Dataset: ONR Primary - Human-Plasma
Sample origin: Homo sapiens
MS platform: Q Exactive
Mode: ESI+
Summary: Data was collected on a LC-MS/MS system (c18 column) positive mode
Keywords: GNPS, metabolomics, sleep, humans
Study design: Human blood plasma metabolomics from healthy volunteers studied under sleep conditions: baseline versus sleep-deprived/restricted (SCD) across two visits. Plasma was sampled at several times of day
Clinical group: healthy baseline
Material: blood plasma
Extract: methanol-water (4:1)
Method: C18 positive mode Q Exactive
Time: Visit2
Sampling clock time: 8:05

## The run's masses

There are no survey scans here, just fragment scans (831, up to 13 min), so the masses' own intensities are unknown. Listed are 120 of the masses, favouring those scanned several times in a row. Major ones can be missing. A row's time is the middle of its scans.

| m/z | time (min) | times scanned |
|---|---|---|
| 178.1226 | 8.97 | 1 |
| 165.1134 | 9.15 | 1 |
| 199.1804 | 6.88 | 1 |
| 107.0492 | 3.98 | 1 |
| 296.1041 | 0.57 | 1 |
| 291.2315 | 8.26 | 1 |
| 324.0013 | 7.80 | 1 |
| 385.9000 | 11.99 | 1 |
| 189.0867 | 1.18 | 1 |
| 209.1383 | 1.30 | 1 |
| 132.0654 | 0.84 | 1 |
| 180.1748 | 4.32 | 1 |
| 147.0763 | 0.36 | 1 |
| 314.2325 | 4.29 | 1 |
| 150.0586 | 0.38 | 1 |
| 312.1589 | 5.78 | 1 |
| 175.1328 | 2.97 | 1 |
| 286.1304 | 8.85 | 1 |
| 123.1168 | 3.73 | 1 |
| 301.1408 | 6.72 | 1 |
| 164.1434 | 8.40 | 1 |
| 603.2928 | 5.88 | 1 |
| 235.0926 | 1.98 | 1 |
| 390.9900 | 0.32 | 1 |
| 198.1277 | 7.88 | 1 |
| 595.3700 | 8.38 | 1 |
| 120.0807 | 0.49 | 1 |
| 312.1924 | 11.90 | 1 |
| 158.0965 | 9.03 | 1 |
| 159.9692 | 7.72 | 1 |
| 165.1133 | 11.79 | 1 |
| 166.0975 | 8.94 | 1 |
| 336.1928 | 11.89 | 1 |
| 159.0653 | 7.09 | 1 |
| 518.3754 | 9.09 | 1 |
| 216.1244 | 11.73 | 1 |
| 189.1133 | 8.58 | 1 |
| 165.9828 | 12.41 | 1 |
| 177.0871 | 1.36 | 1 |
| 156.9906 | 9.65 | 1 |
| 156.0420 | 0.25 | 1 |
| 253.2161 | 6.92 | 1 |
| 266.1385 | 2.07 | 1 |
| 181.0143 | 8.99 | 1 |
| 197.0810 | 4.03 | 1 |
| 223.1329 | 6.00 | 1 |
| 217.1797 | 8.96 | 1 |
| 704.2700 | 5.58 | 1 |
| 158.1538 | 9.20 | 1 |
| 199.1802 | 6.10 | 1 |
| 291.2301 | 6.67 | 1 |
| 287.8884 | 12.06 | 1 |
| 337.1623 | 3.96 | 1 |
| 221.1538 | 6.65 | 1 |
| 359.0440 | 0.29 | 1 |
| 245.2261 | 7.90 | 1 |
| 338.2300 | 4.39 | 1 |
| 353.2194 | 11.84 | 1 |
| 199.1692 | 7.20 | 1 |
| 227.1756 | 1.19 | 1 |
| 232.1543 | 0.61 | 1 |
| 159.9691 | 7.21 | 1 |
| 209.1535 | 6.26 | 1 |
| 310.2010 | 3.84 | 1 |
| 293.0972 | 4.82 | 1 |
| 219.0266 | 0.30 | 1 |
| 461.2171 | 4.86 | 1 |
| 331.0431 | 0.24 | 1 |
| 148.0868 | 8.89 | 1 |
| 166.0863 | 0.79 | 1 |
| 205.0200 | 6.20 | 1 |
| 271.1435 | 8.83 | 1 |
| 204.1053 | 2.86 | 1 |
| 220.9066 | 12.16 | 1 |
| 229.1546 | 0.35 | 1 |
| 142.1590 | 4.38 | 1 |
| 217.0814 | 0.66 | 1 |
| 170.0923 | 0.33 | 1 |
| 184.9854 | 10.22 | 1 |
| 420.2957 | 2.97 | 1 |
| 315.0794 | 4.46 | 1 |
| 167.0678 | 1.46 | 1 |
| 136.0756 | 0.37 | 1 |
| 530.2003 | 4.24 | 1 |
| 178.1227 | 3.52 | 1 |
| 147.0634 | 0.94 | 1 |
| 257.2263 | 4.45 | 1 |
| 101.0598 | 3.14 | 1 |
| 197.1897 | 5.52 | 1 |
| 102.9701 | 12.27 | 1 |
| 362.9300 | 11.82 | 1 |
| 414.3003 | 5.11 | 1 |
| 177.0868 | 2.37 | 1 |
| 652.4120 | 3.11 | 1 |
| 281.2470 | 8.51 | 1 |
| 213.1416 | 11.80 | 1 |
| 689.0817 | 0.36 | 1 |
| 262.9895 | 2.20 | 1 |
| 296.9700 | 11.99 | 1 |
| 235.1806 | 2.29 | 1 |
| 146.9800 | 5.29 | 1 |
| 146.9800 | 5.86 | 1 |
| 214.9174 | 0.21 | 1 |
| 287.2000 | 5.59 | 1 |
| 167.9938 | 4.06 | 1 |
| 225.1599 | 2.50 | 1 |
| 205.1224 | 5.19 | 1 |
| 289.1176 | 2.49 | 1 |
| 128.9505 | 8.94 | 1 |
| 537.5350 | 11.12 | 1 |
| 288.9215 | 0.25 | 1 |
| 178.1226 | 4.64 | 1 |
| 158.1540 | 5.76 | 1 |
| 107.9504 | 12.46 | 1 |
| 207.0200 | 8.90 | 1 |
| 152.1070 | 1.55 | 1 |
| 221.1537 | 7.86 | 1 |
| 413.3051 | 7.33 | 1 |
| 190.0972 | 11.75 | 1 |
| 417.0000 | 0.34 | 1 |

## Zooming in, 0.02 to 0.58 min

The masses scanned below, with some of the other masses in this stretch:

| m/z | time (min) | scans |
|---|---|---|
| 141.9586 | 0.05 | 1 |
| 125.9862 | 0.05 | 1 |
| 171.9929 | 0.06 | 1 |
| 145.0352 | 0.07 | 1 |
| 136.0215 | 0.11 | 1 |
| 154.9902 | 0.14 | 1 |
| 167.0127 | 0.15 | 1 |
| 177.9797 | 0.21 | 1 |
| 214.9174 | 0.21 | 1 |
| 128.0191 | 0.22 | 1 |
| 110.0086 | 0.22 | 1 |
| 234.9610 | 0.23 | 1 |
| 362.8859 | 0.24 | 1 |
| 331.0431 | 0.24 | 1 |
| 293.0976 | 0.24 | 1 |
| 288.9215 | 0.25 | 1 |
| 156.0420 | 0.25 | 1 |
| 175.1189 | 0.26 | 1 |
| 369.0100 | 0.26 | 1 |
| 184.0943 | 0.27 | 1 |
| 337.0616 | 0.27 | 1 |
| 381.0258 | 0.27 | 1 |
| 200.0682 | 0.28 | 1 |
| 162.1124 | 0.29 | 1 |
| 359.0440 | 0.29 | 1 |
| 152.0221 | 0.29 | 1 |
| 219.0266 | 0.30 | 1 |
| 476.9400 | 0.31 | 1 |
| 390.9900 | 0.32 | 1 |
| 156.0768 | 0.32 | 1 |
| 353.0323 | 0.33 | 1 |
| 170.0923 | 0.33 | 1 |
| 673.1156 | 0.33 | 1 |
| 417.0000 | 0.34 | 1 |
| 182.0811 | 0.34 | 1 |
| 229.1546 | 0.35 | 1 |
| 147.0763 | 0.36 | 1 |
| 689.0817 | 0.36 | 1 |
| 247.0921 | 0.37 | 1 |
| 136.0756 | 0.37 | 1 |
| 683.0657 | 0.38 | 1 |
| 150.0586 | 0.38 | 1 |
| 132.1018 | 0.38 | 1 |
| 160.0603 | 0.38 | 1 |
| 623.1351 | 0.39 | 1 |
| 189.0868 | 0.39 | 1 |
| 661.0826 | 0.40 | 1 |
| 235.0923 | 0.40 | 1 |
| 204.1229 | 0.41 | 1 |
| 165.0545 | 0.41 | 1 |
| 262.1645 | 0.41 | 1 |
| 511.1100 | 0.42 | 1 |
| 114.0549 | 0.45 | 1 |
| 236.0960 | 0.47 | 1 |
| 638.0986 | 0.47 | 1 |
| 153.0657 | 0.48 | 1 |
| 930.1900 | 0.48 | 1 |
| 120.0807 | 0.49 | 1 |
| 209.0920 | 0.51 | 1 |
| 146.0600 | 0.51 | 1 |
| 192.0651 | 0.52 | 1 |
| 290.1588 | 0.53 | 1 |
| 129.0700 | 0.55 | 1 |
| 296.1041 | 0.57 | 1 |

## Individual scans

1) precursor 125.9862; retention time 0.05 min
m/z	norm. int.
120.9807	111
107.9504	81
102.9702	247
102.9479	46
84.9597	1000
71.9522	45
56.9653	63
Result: Reads as inorganic or metal-containing ion. Estimated probability 0.80.

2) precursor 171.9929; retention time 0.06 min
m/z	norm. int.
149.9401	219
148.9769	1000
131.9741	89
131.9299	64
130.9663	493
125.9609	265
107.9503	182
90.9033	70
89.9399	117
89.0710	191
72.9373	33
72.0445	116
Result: Reads as inorganic or metal-containing ion. Estimated probability 0.80.

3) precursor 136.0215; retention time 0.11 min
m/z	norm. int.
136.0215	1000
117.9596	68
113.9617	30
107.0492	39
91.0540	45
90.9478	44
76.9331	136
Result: Reads as inorganic or metal-containing ion. Estimated probability 0.80.

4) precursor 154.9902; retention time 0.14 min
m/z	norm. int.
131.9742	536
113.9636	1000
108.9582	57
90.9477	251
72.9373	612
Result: Reads as inorganic or metal-containing ion. Estimated probability 0.80.

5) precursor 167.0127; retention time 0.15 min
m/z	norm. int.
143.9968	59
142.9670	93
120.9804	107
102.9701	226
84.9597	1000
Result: Reads as inorganic or metal-containing ion. Estimated probability 0.80.

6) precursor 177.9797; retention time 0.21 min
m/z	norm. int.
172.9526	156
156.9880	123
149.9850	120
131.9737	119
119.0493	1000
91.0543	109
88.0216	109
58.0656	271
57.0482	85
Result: Losses from the precursor: CO to 149.9850, CH2O2 to 131.9737.

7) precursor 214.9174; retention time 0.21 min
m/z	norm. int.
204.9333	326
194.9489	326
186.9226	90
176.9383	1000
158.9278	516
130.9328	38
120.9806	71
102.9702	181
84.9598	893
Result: Reads as inorganic or metal-containing ion. Estimated probability 0.80.

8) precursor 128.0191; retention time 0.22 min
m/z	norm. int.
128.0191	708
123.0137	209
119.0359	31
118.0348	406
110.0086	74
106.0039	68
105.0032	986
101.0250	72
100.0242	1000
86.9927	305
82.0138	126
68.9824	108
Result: Reads as magnesium adduct ion (MgC3H6NO3+). Estimated probability 0.73.

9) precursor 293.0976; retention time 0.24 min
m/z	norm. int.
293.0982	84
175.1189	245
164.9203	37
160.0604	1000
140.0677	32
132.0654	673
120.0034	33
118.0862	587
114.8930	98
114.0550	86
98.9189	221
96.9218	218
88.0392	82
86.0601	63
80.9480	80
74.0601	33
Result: C10H16N2O8, seen as [M+H]+; assigned to EDTA, O=C(O)CN(CCN(CC(=O)O)CC(=O)O)CC(=O)O. Estimated probability 0.92. Likely class: Carboxylic acids and derivatives.
Chance of each structure for C10H16N2O8 [M+H]+:
  EDTA, O=C(O)CN(CCN(CC(=O)O)CC(=O)O)CC(=O)O 0.92
  other 0.08
Peak assignments:
  86.0601 C4H8NO+
  88.0392 C3H6NO2+
  114.0550 C5H8NO2+ (loss of C5H9NO6)
  118.0862 C5H12NO2+ (loss of C5H5NO6)
  132.0654 C5H10NO3+ (loss of C5H7NO5)
  160.0604 C6H10NO4+ (piece *CCN(CC(=O)O)CC(=O)O)
  293.0982 C10H17N2O8+ precursor

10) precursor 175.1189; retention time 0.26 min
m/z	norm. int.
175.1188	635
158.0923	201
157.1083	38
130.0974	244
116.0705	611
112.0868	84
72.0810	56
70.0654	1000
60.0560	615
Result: Level 2: Arginine | C6H14N4O2 | [M+H]+ | C(=N)(N)NCCCC(N)C(=O)O. Belongs to Organic acids and derivatives / Carboxylic acids and derivatives.
Peak assignments:
  70.0654 C4H8N+ (loss of C2H7N3O2)
  72.0810 C4H10N+ (loss of C2H5N3O2)
  112.0868 C5H10N3+ (loss of CH5NO2)
  116.0705 C5H10NO2+ (piece *CCCC(N)C(=O)O)
  130.0974 C5H12N3O+ (loss of CH3NO)
  157.1083 C6H13N4O+ (loss of H2O)
  158.0923 C6H12N3O2+ (loss of NH3)
  175.1188 C6H15N4O2+ precursor

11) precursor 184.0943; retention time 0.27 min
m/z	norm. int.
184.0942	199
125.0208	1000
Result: Tentatively Carnitine, C[N+](C)(C)CC(O)CC(=O)O or a related isomer (C7H15NO3, [M+Na]+). Estimated probability 0.51.
Chance of each structure for C7H16NO3 [M+Na]+:
  Carnitine, C[N+](C)(C)CC(O)CC(=O)O 0.30
  other 0.70
Peak assignments:
  125.0208 C4H6NaO3+ (loss of C3H9N)
  184.0942 C7H15NNaO3+ precursor

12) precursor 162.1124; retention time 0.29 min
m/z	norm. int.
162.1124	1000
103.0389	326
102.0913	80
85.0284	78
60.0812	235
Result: Elutes with scan 11, and the two masses fit one molecule, C7H15NO3, as [M+Na]+ there and [M+H]+ here. So this ion is probably C7H16NO3+.
Peak assignments:
  60.0812 C3H10N+ (loss of C4H6O3)
  85.0284 C4H5O2+
  102.0913 C5H12NO+ (loss of C2H4O2)
  103.0389 C4H7O3+ (loss of C3H9N)
  162.1124 C7H16NO3+ precursor

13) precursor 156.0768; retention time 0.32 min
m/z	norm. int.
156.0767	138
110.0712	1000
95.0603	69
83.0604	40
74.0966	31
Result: Level 2: histidine | C6H9N3O2 | [M+H]+ | C(N)(Cc1cnc[nH]1)C(=O)O A positional isomer or stereoisomer could give the same spectrum. Class: Organic acids and derivatives / Carboxylic acids and derivatives.
Peak assignments:
  83.0604 C4H7N2+ (piece *Cc1cnc[nH]1)
  95.0603 C5H7N2+ (loss of CH3NO2)
  110.0712 C5H8N3+ histidine immonium
  156.0767 C6H10N3O2+ precursor

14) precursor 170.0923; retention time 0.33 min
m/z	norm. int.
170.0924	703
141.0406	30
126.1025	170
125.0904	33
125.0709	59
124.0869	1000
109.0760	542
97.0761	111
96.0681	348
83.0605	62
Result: 3-methylhistidine, C7H11N3O2, [M+H]+, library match (level 2). SMILES Cn1cncc1CC(N)C(=O)O Could also be 1-Methyl-L-histidine (Cn1cnc(CC(N)C(=O)O)c1). (Organic acids and derivatives > Carboxylic acids and derivatives).
Peak assignments:
  83.0605 C4H7N2+ (loss of C3H5NO2)
  97.0761 C5H9N2+ (loss of C2H3NO2)
  109.0760 C6H9N2+ (loss of CH3NO2)
  124.0869 C6H10N3+ (loss of CH2O2)
  125.0709 C6H9N2O+ (loss of CH3NO)
  126.1025 C6H12N3+ (loss of CO2)
  170.0924 C7H12N3O2+ precursor

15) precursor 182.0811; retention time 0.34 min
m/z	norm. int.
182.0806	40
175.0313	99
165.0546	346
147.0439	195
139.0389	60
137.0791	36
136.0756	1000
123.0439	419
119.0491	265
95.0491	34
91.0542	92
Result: Tyrosine, C9H11NO3, [M+H]+, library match (level 2). SMILES NC(Cc1ccc(O)cc1)C(=O)O. (Organic acids and derivatives / Carboxylic acids and derivatives).
Peak assignments:
  91.0542 C7H7+ (loss of C2H5NO3)
  95.0491 C6H7O+ (loss of C3H5NO2)
  119.0491 C8H7O+ (loss of CH5NO2)
  123.0439 C7H7O2+ (loss of C2H5NO)
  136.0756 C8H10NO+ (loss of CH2O2)
  147.0439 C9H7O2+ (loss of H2O + NH3)
  165.0546 C9H9O3+ (loss of NH3)
  182.0806 C9H12NO3+ precursor

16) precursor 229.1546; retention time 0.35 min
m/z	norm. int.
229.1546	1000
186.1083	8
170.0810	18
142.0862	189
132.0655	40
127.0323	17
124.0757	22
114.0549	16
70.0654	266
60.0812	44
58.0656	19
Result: The ion is C11H21N2O3+. Estimated probability 0.99. Likely class: Carboxylic acids and derivatives.
Peak assignments:
  58.0656 C3H8N+ (loss of C8H13NO3)
  60.0812 C3H10N+ (loss of C8H11NO3)
  70.0654 C4H8N+ (loss of C7H13NO3)
  114.0549 C5H8NO2+ (loss of C6H13NO)
  124.0757 C7H10NO+ (loss of C4H11NO2)
  132.0655 C5H10NO3+ (loss of C6H11N)
  142.0862 C7H12NO2+ (loss of C4H9NO)
  170.0810 C8H12NO3+ (loss of C3H9N)
  229.1546 C11H21N2O3+ precursor

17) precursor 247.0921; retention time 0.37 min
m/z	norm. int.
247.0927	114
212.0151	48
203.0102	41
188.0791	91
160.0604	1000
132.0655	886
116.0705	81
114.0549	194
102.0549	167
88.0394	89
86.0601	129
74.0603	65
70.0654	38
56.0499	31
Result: The ion is C9H15N2O6+. Estimated probability 1.00. Likely class: Carboxylic acids and derivatives.
Chance of each structure:
  O=C(O)CN(CO)CCN(CC(=O)O)CC(=O)O as [M+H-H2O]+ 0.17
  C=[N+](CCN(CC(=O)O)CC(=O)O)CC(=O)O as [M]+ 0.06
  other 0.77
Peak assignments:
  74.0603 C3H8NO+ (loss of C6H7NO5)
  86.0601 C4H8NO+ (loss of C5H7NO5)
  88.0394 C3H6NO2+ (loss of C6H9NO4)
  102.0549 C4H8NO2+ (loss of C5H7NO4)
  114.0549 C5H8NO2+ (loss of C4H7NO4)
  116.0705 C5H10NO2+ (loss of C4H5NO4)
  132.0655 C5H10NO3+ (loss of C4H5NO3)
  160.0604 C6H10NO4+ (loss of C3H5NO2)
  247.0927 C9H15N2O6+ precursor

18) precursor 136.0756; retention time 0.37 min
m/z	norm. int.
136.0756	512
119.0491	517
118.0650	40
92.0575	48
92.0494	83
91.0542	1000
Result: The ion is C8H10NO+. May be an in-source fragment. Estimated probability 1.00.
Peak assignments:
  91.0542 C7H7+ (loss of CH3NO)
  92.0494 C6H6N+ (loss of C2H4O)
  119.0491 C8H7O+ (loss of NH3)
  136.0756 C8H10NO+ precursor

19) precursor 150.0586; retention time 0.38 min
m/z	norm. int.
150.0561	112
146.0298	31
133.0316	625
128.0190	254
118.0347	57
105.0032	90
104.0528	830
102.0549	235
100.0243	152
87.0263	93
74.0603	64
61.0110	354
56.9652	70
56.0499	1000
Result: [M+H]+ of Methionine (C5H11NO2S); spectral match. CSCCC(N)C(=O)O A positional isomer or stereoisomer could give the same spectrum. (Carboxylic acids and derivatives).
Peak assignments:
  56.0499 C3H6N+ (loss of C2H6O2S)
  61.0110 C2H5S+ (loss of C3H7NO2)
  74.0603 C3H8NO+ (loss of C2H4OS)
  87.0263 C4H7S+ (loss of CH5NO2)
  102.0549 C4H8NO2+ (loss of CH4S)
  104.0528 C4H10NS+ (loss of CH2O2)
  133.0316 C5H9O2S+ (loss of NH3)

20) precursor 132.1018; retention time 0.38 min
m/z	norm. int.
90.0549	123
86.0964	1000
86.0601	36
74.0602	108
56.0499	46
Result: The ion is C6H14NO2+. Estimated probability 1.00. Likely class: Carboxylic acids and derivatives.
Peak assignments:
  56.0499 C3H6N+ (loss of C3H8O2)
  74.0602 C3H8NO+ (loss of C3H6O)
  86.0964 C5H12N+ (loss of CH2O2)
  90.0549 C3H8NO2+ (loss of C3H6)

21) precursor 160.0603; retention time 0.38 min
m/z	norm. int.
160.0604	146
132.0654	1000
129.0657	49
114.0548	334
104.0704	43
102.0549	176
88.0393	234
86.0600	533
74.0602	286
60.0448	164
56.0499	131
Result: The ion is C6H10NO4+. Estimated probability 1.00. Likely class: Carboxylic acids and derivatives. May be an in-source fragment.
Peak assignments:
  56.0499 C3H6N+ (loss of C3H4O4)
  60.0448 C2H6NO+ (loss of C4H4O3)
  74.0602 C3H8NO+ (loss of C3H2O3)
  86.0600 C4H8NO+ (loss of C2H2O3)
  88.0393 C3H6NO2+ (loss of C3H4O2)
  102.0549 C4H8NO2+ (loss of C2H2O2)
  104.0704 C4H10NO2+ (loss of C2O2)
  114.0548 C5H8NO2+ (loss of CH2O2)
  132.0654 C5H10NO3+ (loss of CO)
  160.0604 C6H10NO4+ precursor

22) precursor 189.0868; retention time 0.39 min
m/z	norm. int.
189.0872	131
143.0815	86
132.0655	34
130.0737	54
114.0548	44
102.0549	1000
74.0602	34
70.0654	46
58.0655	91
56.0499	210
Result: The ion is C7H13N2O4+. Estimated probability 1.00. Likely class: Carboxylic acids and derivatives. May be an in-source fragment.
Peak assignments:
  56.0499 C3H6N+ (loss of C4H7NO4)
  58.0655 C3H8N+ (loss of C4H5NO4)
  70.0654 C4H8N+ (loss of C3H5NO4)
  102.0549 C4H8NO2+ (loss of C3H5NO2)
  114.0548 C5H8NO2+ (loss of C2H5NO2)
  143.0815 C6H11N2O2+ (loss of CH2O2)
  189.0872 C7H13N2O4+ precursor

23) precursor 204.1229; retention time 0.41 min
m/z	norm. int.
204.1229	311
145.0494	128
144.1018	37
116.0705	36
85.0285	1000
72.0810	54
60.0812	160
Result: The ion is C9H18NO4+. Estimated probability 1.00. Likely class: Carboxylic acids and derivatives.
Peak assignments:
  60.0812 C3H10N+ (loss of C6H8O4)
  72.0810 C4H10N+ (loss of C5H8O4)
  85.0285 C4H5O2+ (loss of C5H13NO2)
  145.0494 C6H9O4+ (loss of C3H9N)
  204.1229 C9H18NO4+ precursor

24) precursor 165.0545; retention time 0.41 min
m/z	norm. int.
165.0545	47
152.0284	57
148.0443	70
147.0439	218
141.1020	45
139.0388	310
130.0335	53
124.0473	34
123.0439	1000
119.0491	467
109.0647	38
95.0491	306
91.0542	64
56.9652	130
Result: Elutes with scan 15, and the two masses fit one molecule, C9H11NO3, as [M+H]+ there and [M+H-NH3]+ here. The ion is then C9H9O3+.
Peak assignments:
  91.0542 C7H7+ (loss of C2H2O3)
  95.0491 C6H7O+ (loss of C3H2O2)
  119.0491 C8H7O+ (loss of CH2O2)
  123.0439 C7H7O2+ (loss of C2H2O)
  139.0388 C7H7O3+ (loss of C2H2)
  147.0439 C9H7O2+ (loss of H2O)
  165.0545 C9H9O3+ precursor

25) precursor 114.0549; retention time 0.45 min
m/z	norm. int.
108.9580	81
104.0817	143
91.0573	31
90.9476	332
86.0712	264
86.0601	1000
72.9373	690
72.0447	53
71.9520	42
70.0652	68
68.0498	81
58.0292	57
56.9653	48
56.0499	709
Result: The ion is C5H8NO2+. Estimated probability 1.00.
Peak assignments:
  56.0499 C3H6N+ (loss of C2H2O2)
  58.0292 C2H4NO+ (loss of C3H4O)
  68.0498 C4H6N+ (loss of CH2O2)
  70.0652 C4H8N+ (loss of CO2)
  72.0447 C3H6NO+ (loss of C2H2O)
  86.0601 C4H8NO+ (loss of CO)

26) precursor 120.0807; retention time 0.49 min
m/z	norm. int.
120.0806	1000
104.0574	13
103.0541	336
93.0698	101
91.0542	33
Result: The ion is C8H10N+. Estimated probability 1.00.
Peak assignments:
  91.0542 C7H7+ (loss of CH3N)
  93.0698 C7H9+ (loss of HCN)
  103.0541 C8H7+ (loss of NH3)
  120.0806 C8H10N+ precursor

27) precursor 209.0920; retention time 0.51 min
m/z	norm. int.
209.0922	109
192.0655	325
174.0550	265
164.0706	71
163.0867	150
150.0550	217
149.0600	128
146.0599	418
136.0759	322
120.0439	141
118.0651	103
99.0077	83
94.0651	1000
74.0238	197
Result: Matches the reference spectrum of Kynurenine. Formula C10H12N2O3, ion [M+H]+, structure Nc1ccccc1C(=O)CC(N)C(=O)O. Regioisomers cannot be ruled out by MS2. Class: Organic oxygen compounds / Organooxygen compounds.
Peak assignments:
  74.0238 C2H4NO2+ (loss of C8H9NO)
  94.0651 C6H8N+ (piece *c1ccccc1N)
  99.0077 C4H3O3+ (loss of C6H10N2)
  118.0651 C8H8N+ (loss of C2H5NO3)
  120.0439 C7H6NO+ (piece *C(=O)c1ccccc1N)
  136.0759 C8H10NO+ (piece *CC(=O)c1ccccc1N)
  146.0599 C9H8NO+ (loss of CH5NO2)
  150.0550 C8H8NO2+ (loss of C2H5NO)
  163.0867 C9H11N2O+ (loss of CH2O2)
  164.0706 C9H10NO2+ (loss of CH3NO)
  174.0550 C10H8NO2+ (loss of H2O + NH3)
  192.0655 C10H10NO3+ (loss of NH3)
  209.0922 C10H13N2O3+ precursor

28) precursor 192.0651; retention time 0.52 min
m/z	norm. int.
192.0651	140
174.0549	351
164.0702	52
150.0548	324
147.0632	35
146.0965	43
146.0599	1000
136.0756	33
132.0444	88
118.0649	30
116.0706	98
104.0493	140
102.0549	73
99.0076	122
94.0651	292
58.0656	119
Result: Elutes with scan 27, and together they fit one molecule, C10H12N2O3, as [M+H]+ there and [M+H-NH3]+ here. The ion is then C10H10NO3+.
Peak assignments:
  94.0651 C6H8N+ (loss of C4H2O3)
  99.0076 C4H3O3+ (loss of C6H7N)
  104.0493 C7H6N+ (loss of C3H4O3)
  132.0444 C8H6NO+ (loss of C2H4O2)
  146.0599 C9H8NO+ (loss of CH2O2)
  150.0548 C8H8NO2+ (loss of C2H2O)
  164.0702 C9H10NO2+ (loss of CO)
  174.0549 C10H8NO2+ (loss of H2O)
  192.0651 C10H10NO3+ precursor

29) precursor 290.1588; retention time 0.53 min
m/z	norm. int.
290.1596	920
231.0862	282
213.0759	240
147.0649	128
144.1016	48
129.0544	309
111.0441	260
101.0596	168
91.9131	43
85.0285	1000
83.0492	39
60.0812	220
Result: CAR 6:1;O2, C13H23NO6, [M+H]+ (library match). The places of the oxygens and of any double bond are not determined. (acylcarnitine).
Peak assignments:
  60.0812 C3H10N+
  83.0492 C5H7O+
  85.0285 C4H5O2+
  101.0596 C5H9O2+ (loss of C8H15NO4)
  111.0441 C6H7O2+ (loss of C7H17NO4)
  129.0544 C6H9O3+ (loss of C7H15NO3)
  144.1016 C7H14NO2+ (loss of C6H10O4)
  213.0759 C10H13O5+
  231.0862 C10H15O6+ (loss of C3H9N)
  290.1596 C13H24NO6+ precursor

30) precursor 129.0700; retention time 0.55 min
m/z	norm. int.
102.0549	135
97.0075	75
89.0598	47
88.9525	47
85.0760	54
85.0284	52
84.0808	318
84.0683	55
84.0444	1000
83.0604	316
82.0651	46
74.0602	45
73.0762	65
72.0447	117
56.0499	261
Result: No annotation.

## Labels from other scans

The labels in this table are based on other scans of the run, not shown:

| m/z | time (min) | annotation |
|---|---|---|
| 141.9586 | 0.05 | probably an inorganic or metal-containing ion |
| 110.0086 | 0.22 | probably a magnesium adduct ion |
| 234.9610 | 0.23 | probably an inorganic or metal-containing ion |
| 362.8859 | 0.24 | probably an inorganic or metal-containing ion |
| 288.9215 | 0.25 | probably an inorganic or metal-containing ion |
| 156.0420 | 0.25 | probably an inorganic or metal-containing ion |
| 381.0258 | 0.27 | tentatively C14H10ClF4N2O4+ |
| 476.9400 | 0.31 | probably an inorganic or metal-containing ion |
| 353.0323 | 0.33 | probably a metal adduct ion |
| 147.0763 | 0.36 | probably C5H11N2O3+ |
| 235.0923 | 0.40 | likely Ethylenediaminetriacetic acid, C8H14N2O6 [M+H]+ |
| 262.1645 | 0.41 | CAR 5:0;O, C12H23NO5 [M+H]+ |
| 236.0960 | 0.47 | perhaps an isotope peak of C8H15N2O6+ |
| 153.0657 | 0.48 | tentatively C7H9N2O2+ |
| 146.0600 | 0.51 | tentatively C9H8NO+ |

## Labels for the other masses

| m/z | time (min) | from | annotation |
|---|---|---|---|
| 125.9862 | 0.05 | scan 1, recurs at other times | probably an inorganic or metal-containing ion (perhaps background, or a peak's tail) |
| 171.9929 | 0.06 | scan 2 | probably an inorganic or metal-containing ion |
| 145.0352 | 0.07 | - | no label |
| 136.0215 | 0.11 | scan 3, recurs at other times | probably an inorganic or metal-containing ion (perhaps background, or a peak's tail) |
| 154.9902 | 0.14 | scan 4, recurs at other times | probably an inorganic or metal-containing ion (perhaps background, or a peak's tail) |
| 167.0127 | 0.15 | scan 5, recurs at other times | probably an inorganic or metal-containing ion (perhaps background, or a peak's tail) |
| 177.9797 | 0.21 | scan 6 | no label |
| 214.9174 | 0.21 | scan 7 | probably an inorganic or metal-containing ion |
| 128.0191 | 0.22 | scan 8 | probably a magnesium adduct ion |
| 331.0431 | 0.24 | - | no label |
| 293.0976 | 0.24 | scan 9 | EDTA, C10H16N2O8 [M+H]+, usually a lab contaminant |
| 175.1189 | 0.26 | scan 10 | putatively Arginine, C6H14N4O2 [M+H]+ |
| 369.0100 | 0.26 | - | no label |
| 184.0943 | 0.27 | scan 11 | tentatively Carnitine or an isomer, C7H15NO3 [M+Na]+ |
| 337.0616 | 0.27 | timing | probably [M+2Na-H]+ of the molecule that gives 293.0976 (EDTA), usually a lab contaminant |
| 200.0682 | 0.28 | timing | probably [M+K]+ of the molecule that gives 184.0943 (tentatively Carnitine or an isomer) |
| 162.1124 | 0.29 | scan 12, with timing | probably [M+H]+ of the molecule that gives 184.0943 (tentatively Carnitine or an isomer) |
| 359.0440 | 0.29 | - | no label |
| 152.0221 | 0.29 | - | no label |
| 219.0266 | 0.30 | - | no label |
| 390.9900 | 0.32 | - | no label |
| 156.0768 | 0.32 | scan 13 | putatively histidine, C6H9N3O2 [M+H]+ |
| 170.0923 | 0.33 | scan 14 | putatively 3-methylhistidine or an isomer, C7H11N3O2 [M+H]+ |
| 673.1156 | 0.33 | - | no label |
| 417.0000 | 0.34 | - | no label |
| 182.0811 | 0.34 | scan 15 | putatively Tyrosine, C9H11NO3 [M+H]+ |
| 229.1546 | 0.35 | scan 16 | C11H21N2O3+ |
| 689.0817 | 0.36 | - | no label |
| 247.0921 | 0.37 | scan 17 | C9H15N2O6+ |
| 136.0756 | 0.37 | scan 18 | C8H10NO+ |
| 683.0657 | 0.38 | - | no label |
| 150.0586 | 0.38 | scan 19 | putatively Methionine, C5H11NO2S [M+H]+ |
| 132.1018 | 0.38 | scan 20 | C6H14NO2+ |
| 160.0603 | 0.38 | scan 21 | C6H10NO4+ |
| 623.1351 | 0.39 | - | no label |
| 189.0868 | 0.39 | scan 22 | C7H13N2O4+ |
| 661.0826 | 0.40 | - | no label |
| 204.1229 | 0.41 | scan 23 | C9H18NO4+ |
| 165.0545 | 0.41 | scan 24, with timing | probably [M+H-NH3]+ of the molecule that gives 182.0811 (putatively Tyrosine) |
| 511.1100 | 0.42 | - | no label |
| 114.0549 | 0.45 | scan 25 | C5H8NO2+ |
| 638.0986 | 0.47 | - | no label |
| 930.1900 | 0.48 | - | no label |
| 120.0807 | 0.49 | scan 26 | C8H10N+ |
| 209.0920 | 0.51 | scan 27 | putatively Kynurenine, C10H12N2O3 [M+H]+ |
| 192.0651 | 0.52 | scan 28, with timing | probably [M+H-NH3]+ of the molecule that gives 209.0920 (putatively Kynurenine) |
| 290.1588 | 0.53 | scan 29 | putatively CAR 6:1;O2, C13H23NO6 [M+H]+ |
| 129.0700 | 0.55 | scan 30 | no label |
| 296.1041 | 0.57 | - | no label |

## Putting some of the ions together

- At 0.24 min, 2 masses probably come from one molecule, EDTA (C10H16N2O8), usually a lab contaminant: 293.0976 [M+H]+ and 337.0616 [M+2Na-H]+.
- At 0.27 min, 3 masses probably come from one molecule, tentatively Carnitine or an isomer (C7H15NO3): 184.0943 [M+Na]+, 162.1124 [M+H]+ and 200.0682 [M+K]+.
- At 0.34 min, 2 masses probably come from one molecule, putatively Tyrosine (C9H11NO3): 182.0811 [M+H]+ and 165.0545 [M+H-NH3]+.
- At 0.51 min, 2 masses probably come from one molecule, putatively Kynurenine (C10H12N2O3): 209.0920 [M+H]+ and 192.0651 [M+H-NH3]+.